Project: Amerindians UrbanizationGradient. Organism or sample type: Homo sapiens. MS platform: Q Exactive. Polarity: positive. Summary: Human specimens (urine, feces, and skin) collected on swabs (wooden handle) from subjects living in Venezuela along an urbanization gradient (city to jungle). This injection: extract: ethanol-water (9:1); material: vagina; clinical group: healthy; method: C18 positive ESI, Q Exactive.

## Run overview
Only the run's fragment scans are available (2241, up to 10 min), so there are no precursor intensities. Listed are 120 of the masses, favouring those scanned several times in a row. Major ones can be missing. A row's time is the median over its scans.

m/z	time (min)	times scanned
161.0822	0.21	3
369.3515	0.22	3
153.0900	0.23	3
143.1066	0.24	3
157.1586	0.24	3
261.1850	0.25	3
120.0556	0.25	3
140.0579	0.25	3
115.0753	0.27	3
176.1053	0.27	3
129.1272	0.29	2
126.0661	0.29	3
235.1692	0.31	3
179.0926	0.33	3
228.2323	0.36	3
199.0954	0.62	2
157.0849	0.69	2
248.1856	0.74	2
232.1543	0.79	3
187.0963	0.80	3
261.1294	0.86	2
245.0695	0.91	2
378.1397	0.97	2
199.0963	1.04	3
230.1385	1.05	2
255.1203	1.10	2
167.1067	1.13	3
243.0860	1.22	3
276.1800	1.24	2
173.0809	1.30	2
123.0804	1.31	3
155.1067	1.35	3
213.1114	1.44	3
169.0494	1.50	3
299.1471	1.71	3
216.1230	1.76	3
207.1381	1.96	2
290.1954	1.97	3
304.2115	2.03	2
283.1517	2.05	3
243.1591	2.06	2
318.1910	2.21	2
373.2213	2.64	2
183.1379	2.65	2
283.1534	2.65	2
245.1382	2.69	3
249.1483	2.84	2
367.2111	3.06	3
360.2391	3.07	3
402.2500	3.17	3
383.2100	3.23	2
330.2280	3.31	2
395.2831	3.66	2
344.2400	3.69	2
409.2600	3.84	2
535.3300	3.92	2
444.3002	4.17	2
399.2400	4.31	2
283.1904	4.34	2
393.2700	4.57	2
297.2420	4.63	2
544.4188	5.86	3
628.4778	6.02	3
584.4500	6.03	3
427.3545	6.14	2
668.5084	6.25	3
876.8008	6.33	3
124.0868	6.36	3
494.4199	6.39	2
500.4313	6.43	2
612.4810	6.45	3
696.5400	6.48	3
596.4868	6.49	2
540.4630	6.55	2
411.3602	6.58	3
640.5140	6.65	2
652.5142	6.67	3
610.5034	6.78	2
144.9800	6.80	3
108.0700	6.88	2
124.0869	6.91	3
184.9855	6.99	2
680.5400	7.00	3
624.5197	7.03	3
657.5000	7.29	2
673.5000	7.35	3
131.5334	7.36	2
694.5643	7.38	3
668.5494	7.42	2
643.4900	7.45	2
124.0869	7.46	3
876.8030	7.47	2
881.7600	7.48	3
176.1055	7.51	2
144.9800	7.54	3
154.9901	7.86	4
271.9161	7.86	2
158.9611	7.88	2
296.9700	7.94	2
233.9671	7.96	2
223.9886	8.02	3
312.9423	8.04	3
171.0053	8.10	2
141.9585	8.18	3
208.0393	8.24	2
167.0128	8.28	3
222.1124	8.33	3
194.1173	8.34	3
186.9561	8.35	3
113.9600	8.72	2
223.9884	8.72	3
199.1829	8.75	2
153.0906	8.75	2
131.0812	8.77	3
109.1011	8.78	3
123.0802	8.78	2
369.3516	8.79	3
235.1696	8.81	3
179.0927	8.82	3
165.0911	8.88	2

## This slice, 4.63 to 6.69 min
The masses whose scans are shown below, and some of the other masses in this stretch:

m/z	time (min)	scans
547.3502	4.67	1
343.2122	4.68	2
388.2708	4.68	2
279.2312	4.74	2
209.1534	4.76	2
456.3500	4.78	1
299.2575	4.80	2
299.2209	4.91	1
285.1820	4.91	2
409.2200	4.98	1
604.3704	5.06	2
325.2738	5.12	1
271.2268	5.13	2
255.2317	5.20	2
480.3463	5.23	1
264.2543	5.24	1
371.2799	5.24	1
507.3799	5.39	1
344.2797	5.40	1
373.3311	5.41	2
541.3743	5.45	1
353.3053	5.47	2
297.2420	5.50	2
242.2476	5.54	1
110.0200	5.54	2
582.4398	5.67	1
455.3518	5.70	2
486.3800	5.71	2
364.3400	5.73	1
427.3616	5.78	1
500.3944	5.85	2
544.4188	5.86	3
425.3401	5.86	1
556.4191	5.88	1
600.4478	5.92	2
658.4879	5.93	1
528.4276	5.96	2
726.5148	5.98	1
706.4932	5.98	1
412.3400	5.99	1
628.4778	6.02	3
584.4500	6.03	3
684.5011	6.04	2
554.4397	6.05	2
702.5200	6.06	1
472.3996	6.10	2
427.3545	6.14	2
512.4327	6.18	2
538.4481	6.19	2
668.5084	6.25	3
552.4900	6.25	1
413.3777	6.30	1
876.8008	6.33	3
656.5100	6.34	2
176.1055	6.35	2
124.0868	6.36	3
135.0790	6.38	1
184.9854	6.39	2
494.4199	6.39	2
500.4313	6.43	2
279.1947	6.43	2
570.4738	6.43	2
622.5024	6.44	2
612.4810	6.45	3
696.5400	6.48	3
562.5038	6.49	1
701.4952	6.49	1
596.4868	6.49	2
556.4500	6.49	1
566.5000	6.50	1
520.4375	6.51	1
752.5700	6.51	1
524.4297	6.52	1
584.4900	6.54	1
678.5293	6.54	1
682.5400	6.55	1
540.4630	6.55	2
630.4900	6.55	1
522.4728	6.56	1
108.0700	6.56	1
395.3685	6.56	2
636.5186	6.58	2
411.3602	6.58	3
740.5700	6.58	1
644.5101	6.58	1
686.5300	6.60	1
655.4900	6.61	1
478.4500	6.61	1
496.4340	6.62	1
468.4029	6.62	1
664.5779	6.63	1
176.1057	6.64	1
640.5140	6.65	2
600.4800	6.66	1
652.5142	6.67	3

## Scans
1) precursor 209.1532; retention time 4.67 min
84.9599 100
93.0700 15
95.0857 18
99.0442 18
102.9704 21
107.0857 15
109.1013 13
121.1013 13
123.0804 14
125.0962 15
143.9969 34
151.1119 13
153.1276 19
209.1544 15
Likely formula C13H20O2 ([M+H]+, ion C13H21O2+). (p = 0.72).
Possible structures for C13H20O2 [M+H]+ (probability): CC(=O)C=CC12OC1(C)CCCC2(C)C: 0.07; hydroxy-beta-ionone, CC(=O)C=CC1=C(C)CC(O)CC1(C)C: 0.04; something else: 0.89

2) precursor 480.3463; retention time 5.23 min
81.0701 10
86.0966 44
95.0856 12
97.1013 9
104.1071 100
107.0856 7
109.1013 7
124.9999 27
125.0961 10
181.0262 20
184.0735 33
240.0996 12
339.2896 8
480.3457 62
Tentative composition C24H51NO6P+. This scan alone may not settle the call. (p = 0.55)

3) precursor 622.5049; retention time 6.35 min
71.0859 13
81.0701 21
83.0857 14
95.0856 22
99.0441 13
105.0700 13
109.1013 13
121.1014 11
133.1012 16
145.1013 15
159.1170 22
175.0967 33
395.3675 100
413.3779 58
Tentative composition C37H68NO6+. This ion alone may not settle the call. (p = 0.50)

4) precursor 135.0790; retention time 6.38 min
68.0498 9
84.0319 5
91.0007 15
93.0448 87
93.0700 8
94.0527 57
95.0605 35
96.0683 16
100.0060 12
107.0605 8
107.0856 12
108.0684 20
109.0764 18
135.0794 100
Precursor loses HCN to 108.0684. Low-mass fragments fit 107.0856 C8H11+, 95.0605 C5H7N2+, 93.0700 C7H9+, 93.0448 C5H5N2+, 68.0498 C4H6N+.

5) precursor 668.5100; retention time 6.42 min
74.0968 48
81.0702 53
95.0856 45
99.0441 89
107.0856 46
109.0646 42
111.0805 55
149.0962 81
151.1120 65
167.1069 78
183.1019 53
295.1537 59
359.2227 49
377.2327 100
Tentative composition C38H70NO8+. (p = 0.78)

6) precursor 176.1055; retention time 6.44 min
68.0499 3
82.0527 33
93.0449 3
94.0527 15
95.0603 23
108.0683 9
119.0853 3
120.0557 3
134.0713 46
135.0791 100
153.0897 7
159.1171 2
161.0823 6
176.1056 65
Low-mass fragments fit 161.0823 C8H9N4+, 134.0713 C7H8N3+.

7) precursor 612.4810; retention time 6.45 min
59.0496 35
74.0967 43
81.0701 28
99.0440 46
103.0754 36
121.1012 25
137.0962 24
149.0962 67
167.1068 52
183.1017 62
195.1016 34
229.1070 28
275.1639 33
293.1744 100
Tentative composition C35H66NO7+. (p = 0.58)

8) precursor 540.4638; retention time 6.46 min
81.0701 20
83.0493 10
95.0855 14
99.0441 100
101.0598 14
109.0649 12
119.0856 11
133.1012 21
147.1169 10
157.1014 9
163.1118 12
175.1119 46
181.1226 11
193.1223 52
Formula candidates: C32H62NO5+, score 0.59. If right, neutral C32H58O5, [M+NH4]+. Low-mass fragments fit 163.1118 C11H15O+, 101.0598 C5H9O2+, 99.0441 C5H7O2+, 95.0855 C7H11+, 81.0701 C6H9+.

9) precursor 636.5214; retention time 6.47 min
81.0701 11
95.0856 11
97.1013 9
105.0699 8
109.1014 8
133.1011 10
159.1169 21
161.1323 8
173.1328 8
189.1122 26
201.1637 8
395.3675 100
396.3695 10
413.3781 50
Tentative composition C38H70NO6+. (p = 0.81)

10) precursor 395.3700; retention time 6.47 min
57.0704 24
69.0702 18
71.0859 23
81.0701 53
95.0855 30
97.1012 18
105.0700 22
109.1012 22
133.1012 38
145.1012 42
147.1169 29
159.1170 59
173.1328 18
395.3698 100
Formula candidates: C26H51S+, score 0.33. Low-mass fragments fit 159.1170 C12H15+, 147.1169 C11H15+, 145.1012 C11H13+, 95.0855 C7H11+, 81.0701 C6H9+.

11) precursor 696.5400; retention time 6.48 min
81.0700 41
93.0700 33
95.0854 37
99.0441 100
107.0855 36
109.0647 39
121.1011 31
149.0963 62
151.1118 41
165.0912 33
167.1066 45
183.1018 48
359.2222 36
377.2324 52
Tentative composition C40H74NO8+. This scan alone may not settle the call. (p = 0.68)

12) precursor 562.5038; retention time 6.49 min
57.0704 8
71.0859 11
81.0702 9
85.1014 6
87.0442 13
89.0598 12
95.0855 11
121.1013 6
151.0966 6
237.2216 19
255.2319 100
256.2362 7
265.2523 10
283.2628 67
Tentative composition C32H68NO6+. (p = 0.59)

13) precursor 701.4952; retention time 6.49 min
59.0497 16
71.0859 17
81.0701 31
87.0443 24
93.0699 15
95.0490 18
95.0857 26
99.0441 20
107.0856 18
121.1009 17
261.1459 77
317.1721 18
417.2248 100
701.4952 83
Formula candidates: C40H70NaO8+, score 0.17. Low-mass fragments fit 107.0856 C8H11+, 99.0441 C5H7O2+, 95.0857 C7H11+, 87.0443 C4H7O2+, 81.0701 C6H9+.

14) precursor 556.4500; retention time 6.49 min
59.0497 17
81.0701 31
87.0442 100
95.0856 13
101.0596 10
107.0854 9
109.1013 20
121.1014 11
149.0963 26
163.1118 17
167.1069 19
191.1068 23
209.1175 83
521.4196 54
Low-mass fragments fit 163.1118 C11H15O+, 109.1013 C8H13+, 87.0442 C4H7O2+, 81.0701 C6H9+, 59.0497 C3H7O+.

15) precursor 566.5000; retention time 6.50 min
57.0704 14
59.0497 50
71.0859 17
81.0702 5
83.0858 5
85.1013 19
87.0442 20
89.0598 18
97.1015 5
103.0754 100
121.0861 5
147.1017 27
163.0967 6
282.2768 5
Tentative composition C31H68NO7+. (p = 0.57).
Possible structures for C31H64O7 [M+NH4]+ (probability): CCCCCCCCCCCCCCCCCCOCCOCCOCCOCCOCCOCCOC: 0.28; something else: 0.72

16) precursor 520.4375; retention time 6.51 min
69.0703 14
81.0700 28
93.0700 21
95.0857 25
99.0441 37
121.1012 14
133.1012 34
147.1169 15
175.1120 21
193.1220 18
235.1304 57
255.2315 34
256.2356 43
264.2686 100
Low-mass fragments fit 147.1169 C11H15+, 99.0441 C5H7O2+, 95.0857 C7H11+, 93.0700 C7H9+, 81.0700 C6H9+.

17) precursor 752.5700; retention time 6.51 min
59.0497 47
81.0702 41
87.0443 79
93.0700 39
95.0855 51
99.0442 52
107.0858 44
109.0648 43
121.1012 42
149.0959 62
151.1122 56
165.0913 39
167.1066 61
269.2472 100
Formula candidates: C43H78NO9+, score 0.26. Low-mass fragments fit 151.1122 C10H15O+, 99.0442 C5H7O2+, 95.0855 C7H11+, 87.0443 C4H7O2+, 59.0497 C3H7O+.

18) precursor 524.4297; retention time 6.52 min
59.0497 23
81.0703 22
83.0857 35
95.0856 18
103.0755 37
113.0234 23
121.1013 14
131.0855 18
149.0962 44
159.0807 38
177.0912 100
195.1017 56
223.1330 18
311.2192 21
Formula candidates: C31H58NO5+, score 0.64. Low-mass fragments fit 113.0234 C5H5O3+, 103.0755 C5H11O2+, 83.0857 C6H11+, 81.0703 C6H9+, 59.0497 C3H7O+.

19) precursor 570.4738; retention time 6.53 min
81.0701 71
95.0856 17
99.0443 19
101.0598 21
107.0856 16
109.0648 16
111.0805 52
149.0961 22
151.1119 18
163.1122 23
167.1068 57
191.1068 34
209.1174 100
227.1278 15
Tentative composition C33H64NO6+. This ion alone may not settle the call. (p = 0.68)

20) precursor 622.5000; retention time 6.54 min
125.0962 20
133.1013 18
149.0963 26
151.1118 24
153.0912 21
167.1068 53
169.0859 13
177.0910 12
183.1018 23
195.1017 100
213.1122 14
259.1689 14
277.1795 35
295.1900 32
Formula candidates: C32H68N3O8+, score 0.15. Low-mass fragments fit 151.1118 C10H15O+.

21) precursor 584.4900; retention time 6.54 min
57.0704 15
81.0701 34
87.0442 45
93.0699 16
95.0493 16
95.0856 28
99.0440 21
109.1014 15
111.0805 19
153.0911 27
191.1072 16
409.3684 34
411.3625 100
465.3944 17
Tentative composition C34H66NO6+. (p = 0.51)

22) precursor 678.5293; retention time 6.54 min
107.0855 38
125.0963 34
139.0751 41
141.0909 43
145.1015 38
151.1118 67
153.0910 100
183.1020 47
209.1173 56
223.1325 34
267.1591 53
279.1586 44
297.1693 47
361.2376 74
Tentative composition C40H72NO7+. (p = 0.72)

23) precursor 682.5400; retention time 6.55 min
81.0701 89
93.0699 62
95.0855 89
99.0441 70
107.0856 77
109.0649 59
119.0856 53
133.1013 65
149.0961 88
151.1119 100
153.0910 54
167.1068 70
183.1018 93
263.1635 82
Formula candidates: C43H72NO5+, score 0.78; C36H77NO8P+, score 0.08. If right, neutral C43H68O5, [M+NH4]+. Low-mass fragments fit 151.1119 C10H15O+, 107.0856 C8H11+, 99.0441 C5H7O2+, 95.0855 C7H11+, 81.0701 C6H9+.

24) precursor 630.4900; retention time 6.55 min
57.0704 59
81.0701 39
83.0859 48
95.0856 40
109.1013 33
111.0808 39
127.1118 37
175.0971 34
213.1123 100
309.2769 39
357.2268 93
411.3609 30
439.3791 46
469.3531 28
Low-mass fragments fit 111.0808 C7H11O+, 95.0856 C7H11+, 83.0859 C6H11+, 81.0701 C6H9+, 57.0704 C4H9+.

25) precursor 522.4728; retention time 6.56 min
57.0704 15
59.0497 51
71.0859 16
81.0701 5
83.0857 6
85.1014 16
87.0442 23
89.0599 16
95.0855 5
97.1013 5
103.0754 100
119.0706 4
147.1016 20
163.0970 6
Low-mass fragments fit 147.1016 C7H15O3+, 103.0754 C5H11O2+, 87.0442 C4H7O2+, 71.0859 C5H11+, 59.0497 C3H7O+.

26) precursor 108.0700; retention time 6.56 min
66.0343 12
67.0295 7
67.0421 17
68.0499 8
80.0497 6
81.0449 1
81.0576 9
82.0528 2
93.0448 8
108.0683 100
Low-mass fragments fit 93.0448 C5H5N2+, 80.0497 C5H6N+, 68.0499 C4H6N+, 67.0295 C3H3N2+, 66.0343 C4H4N+.

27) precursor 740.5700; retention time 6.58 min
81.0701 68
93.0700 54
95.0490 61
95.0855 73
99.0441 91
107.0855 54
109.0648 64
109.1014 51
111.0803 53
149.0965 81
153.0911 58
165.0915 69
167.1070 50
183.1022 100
Formula candidates: C42H78NO9+, score 0.24. Low-mass fragments fit 109.0648 C7H9O+, 99.0441 C5H7O2+, 95.0855 C7H11+, 93.0700 C7H9+, 81.0701 C6H9+.

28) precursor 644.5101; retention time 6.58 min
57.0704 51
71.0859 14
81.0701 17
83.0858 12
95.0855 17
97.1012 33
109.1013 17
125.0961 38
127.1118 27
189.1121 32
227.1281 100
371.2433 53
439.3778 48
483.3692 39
Likely formula C36H66O8 ([M+NH4]+, ion C36H70NO8+). (p = 1.00) Likely class: Glycerolipids.

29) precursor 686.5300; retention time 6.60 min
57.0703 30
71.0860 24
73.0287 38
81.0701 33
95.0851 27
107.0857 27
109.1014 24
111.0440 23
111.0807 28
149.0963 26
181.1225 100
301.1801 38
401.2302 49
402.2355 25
Low-mass fragments fit 111.0807 C7H11O+, 107.0857 C8H11+, 81.0701 C6H9+, 73.0287 C3H5O2+, 57.0703 C4H9+.

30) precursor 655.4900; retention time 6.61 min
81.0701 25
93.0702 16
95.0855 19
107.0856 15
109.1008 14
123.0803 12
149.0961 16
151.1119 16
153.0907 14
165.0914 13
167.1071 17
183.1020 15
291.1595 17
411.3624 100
Formula candidates: C39H68NaO6+, score 0.13; C41H67O6+, score 0.09. Low-mass fragments fit 151.1119 C10H15O+, 107.0856 C8H11+, 95.0855 C7H11+, 93.0702 C7H9+, 81.0701 C6H9+.

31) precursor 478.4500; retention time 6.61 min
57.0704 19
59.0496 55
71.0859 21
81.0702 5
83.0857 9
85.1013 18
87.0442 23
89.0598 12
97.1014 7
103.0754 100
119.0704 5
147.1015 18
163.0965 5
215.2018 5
Low-mass fragments fit 103.0754 C5H11O2+, 87.0442 C4H7O2+, 71.0859 C5H11+, 59.0496 C3H7O+, 57.0704 C4H9+.

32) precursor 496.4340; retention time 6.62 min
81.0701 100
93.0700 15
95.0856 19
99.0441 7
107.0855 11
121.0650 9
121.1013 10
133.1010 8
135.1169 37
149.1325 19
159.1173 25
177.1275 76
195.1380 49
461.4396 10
Tentative composition C30H58NO4+. (p = 0.53)

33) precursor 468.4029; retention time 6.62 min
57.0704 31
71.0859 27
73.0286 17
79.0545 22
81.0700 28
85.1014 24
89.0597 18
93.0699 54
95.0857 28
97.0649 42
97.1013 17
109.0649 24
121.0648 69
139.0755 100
Low-mass fragments fit 121.0648 C8H9O+, 97.0649 C6H9O+, 95.0857 C7H11+, 93.0699 C7H9+, 57.0704 C4H9+.

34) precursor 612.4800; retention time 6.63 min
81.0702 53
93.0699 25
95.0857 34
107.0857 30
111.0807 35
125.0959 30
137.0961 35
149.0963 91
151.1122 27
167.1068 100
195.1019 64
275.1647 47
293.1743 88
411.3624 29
Low-mass fragments fit 137.0961 C9H13O+, 111.0807 C7H11O+, 107.0857 C8H11+, 95.0857 C7H11+, 81.0702 C6H9+.

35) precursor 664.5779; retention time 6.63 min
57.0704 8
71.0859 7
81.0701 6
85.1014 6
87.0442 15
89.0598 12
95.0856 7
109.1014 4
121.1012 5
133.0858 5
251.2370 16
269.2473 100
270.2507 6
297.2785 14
Low-mass fragments fit 95.0856 C7H11+, 89.0598 C4H9O2+, 87.0442 C4H7O2+, 71.0859 C5H11+, 57.0704 C4H9+.

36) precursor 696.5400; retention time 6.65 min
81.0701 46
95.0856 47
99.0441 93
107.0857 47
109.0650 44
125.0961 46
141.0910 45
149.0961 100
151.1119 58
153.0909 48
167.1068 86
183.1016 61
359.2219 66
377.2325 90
Formula candidates: C40H74NO8+, score 0.85. If right, neutral C40H73NO8, [M+H]+. Low-mass fragments fit 151.1119 C10H15O+, 107.0857 C8H11+, 99.0441 C5H7O2+, 95.0856 C7H11+, 81.0701 C6H9+.

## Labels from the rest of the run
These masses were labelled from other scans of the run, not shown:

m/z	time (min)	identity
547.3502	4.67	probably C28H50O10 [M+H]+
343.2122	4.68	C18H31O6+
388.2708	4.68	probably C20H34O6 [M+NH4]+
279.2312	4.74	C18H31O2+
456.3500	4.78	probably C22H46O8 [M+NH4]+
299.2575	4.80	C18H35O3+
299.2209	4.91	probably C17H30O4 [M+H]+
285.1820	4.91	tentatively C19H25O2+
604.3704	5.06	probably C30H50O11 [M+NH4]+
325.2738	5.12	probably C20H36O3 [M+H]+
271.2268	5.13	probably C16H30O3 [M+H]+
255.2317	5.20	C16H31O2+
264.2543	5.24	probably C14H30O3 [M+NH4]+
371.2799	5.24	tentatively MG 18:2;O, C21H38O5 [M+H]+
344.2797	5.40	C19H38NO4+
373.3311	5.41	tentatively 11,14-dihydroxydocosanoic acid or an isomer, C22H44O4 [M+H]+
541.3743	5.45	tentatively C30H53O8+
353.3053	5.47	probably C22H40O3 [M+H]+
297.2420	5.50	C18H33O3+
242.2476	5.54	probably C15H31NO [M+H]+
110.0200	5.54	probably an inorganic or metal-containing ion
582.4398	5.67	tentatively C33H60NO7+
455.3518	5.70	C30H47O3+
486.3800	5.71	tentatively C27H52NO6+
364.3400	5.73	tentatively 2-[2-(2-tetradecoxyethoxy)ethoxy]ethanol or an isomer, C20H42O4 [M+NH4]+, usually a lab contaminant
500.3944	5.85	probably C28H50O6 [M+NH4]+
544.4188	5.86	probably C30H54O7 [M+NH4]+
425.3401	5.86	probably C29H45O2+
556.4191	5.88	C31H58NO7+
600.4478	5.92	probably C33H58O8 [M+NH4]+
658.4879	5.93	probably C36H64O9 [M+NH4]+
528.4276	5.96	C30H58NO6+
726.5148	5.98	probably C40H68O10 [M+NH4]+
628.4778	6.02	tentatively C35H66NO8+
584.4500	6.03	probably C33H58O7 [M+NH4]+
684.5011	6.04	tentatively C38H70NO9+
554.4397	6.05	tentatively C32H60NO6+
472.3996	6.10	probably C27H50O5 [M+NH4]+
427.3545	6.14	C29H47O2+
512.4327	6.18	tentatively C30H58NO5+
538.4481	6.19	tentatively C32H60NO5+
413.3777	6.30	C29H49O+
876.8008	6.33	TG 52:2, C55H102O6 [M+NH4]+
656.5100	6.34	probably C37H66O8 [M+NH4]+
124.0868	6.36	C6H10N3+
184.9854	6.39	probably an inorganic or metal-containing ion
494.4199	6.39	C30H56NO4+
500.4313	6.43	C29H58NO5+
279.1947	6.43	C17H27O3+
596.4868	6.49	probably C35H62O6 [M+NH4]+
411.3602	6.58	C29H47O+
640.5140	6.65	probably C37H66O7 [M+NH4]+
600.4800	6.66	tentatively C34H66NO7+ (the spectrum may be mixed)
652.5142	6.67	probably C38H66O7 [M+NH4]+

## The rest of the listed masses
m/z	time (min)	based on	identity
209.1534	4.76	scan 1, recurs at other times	probably C13H20O2 [M+H]+ (perhaps background, or a peak's tail)
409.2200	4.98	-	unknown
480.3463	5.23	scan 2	tentatively C24H51NO6P+
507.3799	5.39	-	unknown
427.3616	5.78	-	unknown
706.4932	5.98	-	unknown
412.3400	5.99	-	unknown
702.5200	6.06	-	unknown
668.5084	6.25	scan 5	tentatively C38H70NO8+
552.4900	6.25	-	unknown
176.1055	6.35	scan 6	unknown
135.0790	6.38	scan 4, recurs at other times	unknown (perhaps background, or a peak's tail)
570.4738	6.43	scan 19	tentatively C33H64NO6+
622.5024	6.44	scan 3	tentatively C37H68NO6+
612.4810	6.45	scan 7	tentatively C35H66NO7+
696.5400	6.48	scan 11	tentatively C40H74NO8+
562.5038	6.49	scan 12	tentatively C32H68NO6+
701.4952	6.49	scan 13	unknown
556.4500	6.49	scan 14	unknown
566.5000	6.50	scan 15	tentatively C31H68NO7+
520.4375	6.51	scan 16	unknown
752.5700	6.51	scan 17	unknown
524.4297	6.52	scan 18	unknown
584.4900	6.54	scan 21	tentatively C34H66NO6+
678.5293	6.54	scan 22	tentatively C40H72NO7+
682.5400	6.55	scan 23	unknown
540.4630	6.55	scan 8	unknown
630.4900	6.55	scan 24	unknown
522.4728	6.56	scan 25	unknown
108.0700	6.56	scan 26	unknown
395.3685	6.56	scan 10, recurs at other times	unknown (perhaps background, or a peak's tail)
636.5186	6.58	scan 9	tentatively C38H70NO6+
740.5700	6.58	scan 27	unknown
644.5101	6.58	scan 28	probably C36H66O8 [M+NH4]+
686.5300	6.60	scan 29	unknown
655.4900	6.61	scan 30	unknown
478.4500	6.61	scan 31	unknown
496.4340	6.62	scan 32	tentatively C30H58NO4+
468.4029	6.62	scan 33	unknown
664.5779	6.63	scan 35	unknown
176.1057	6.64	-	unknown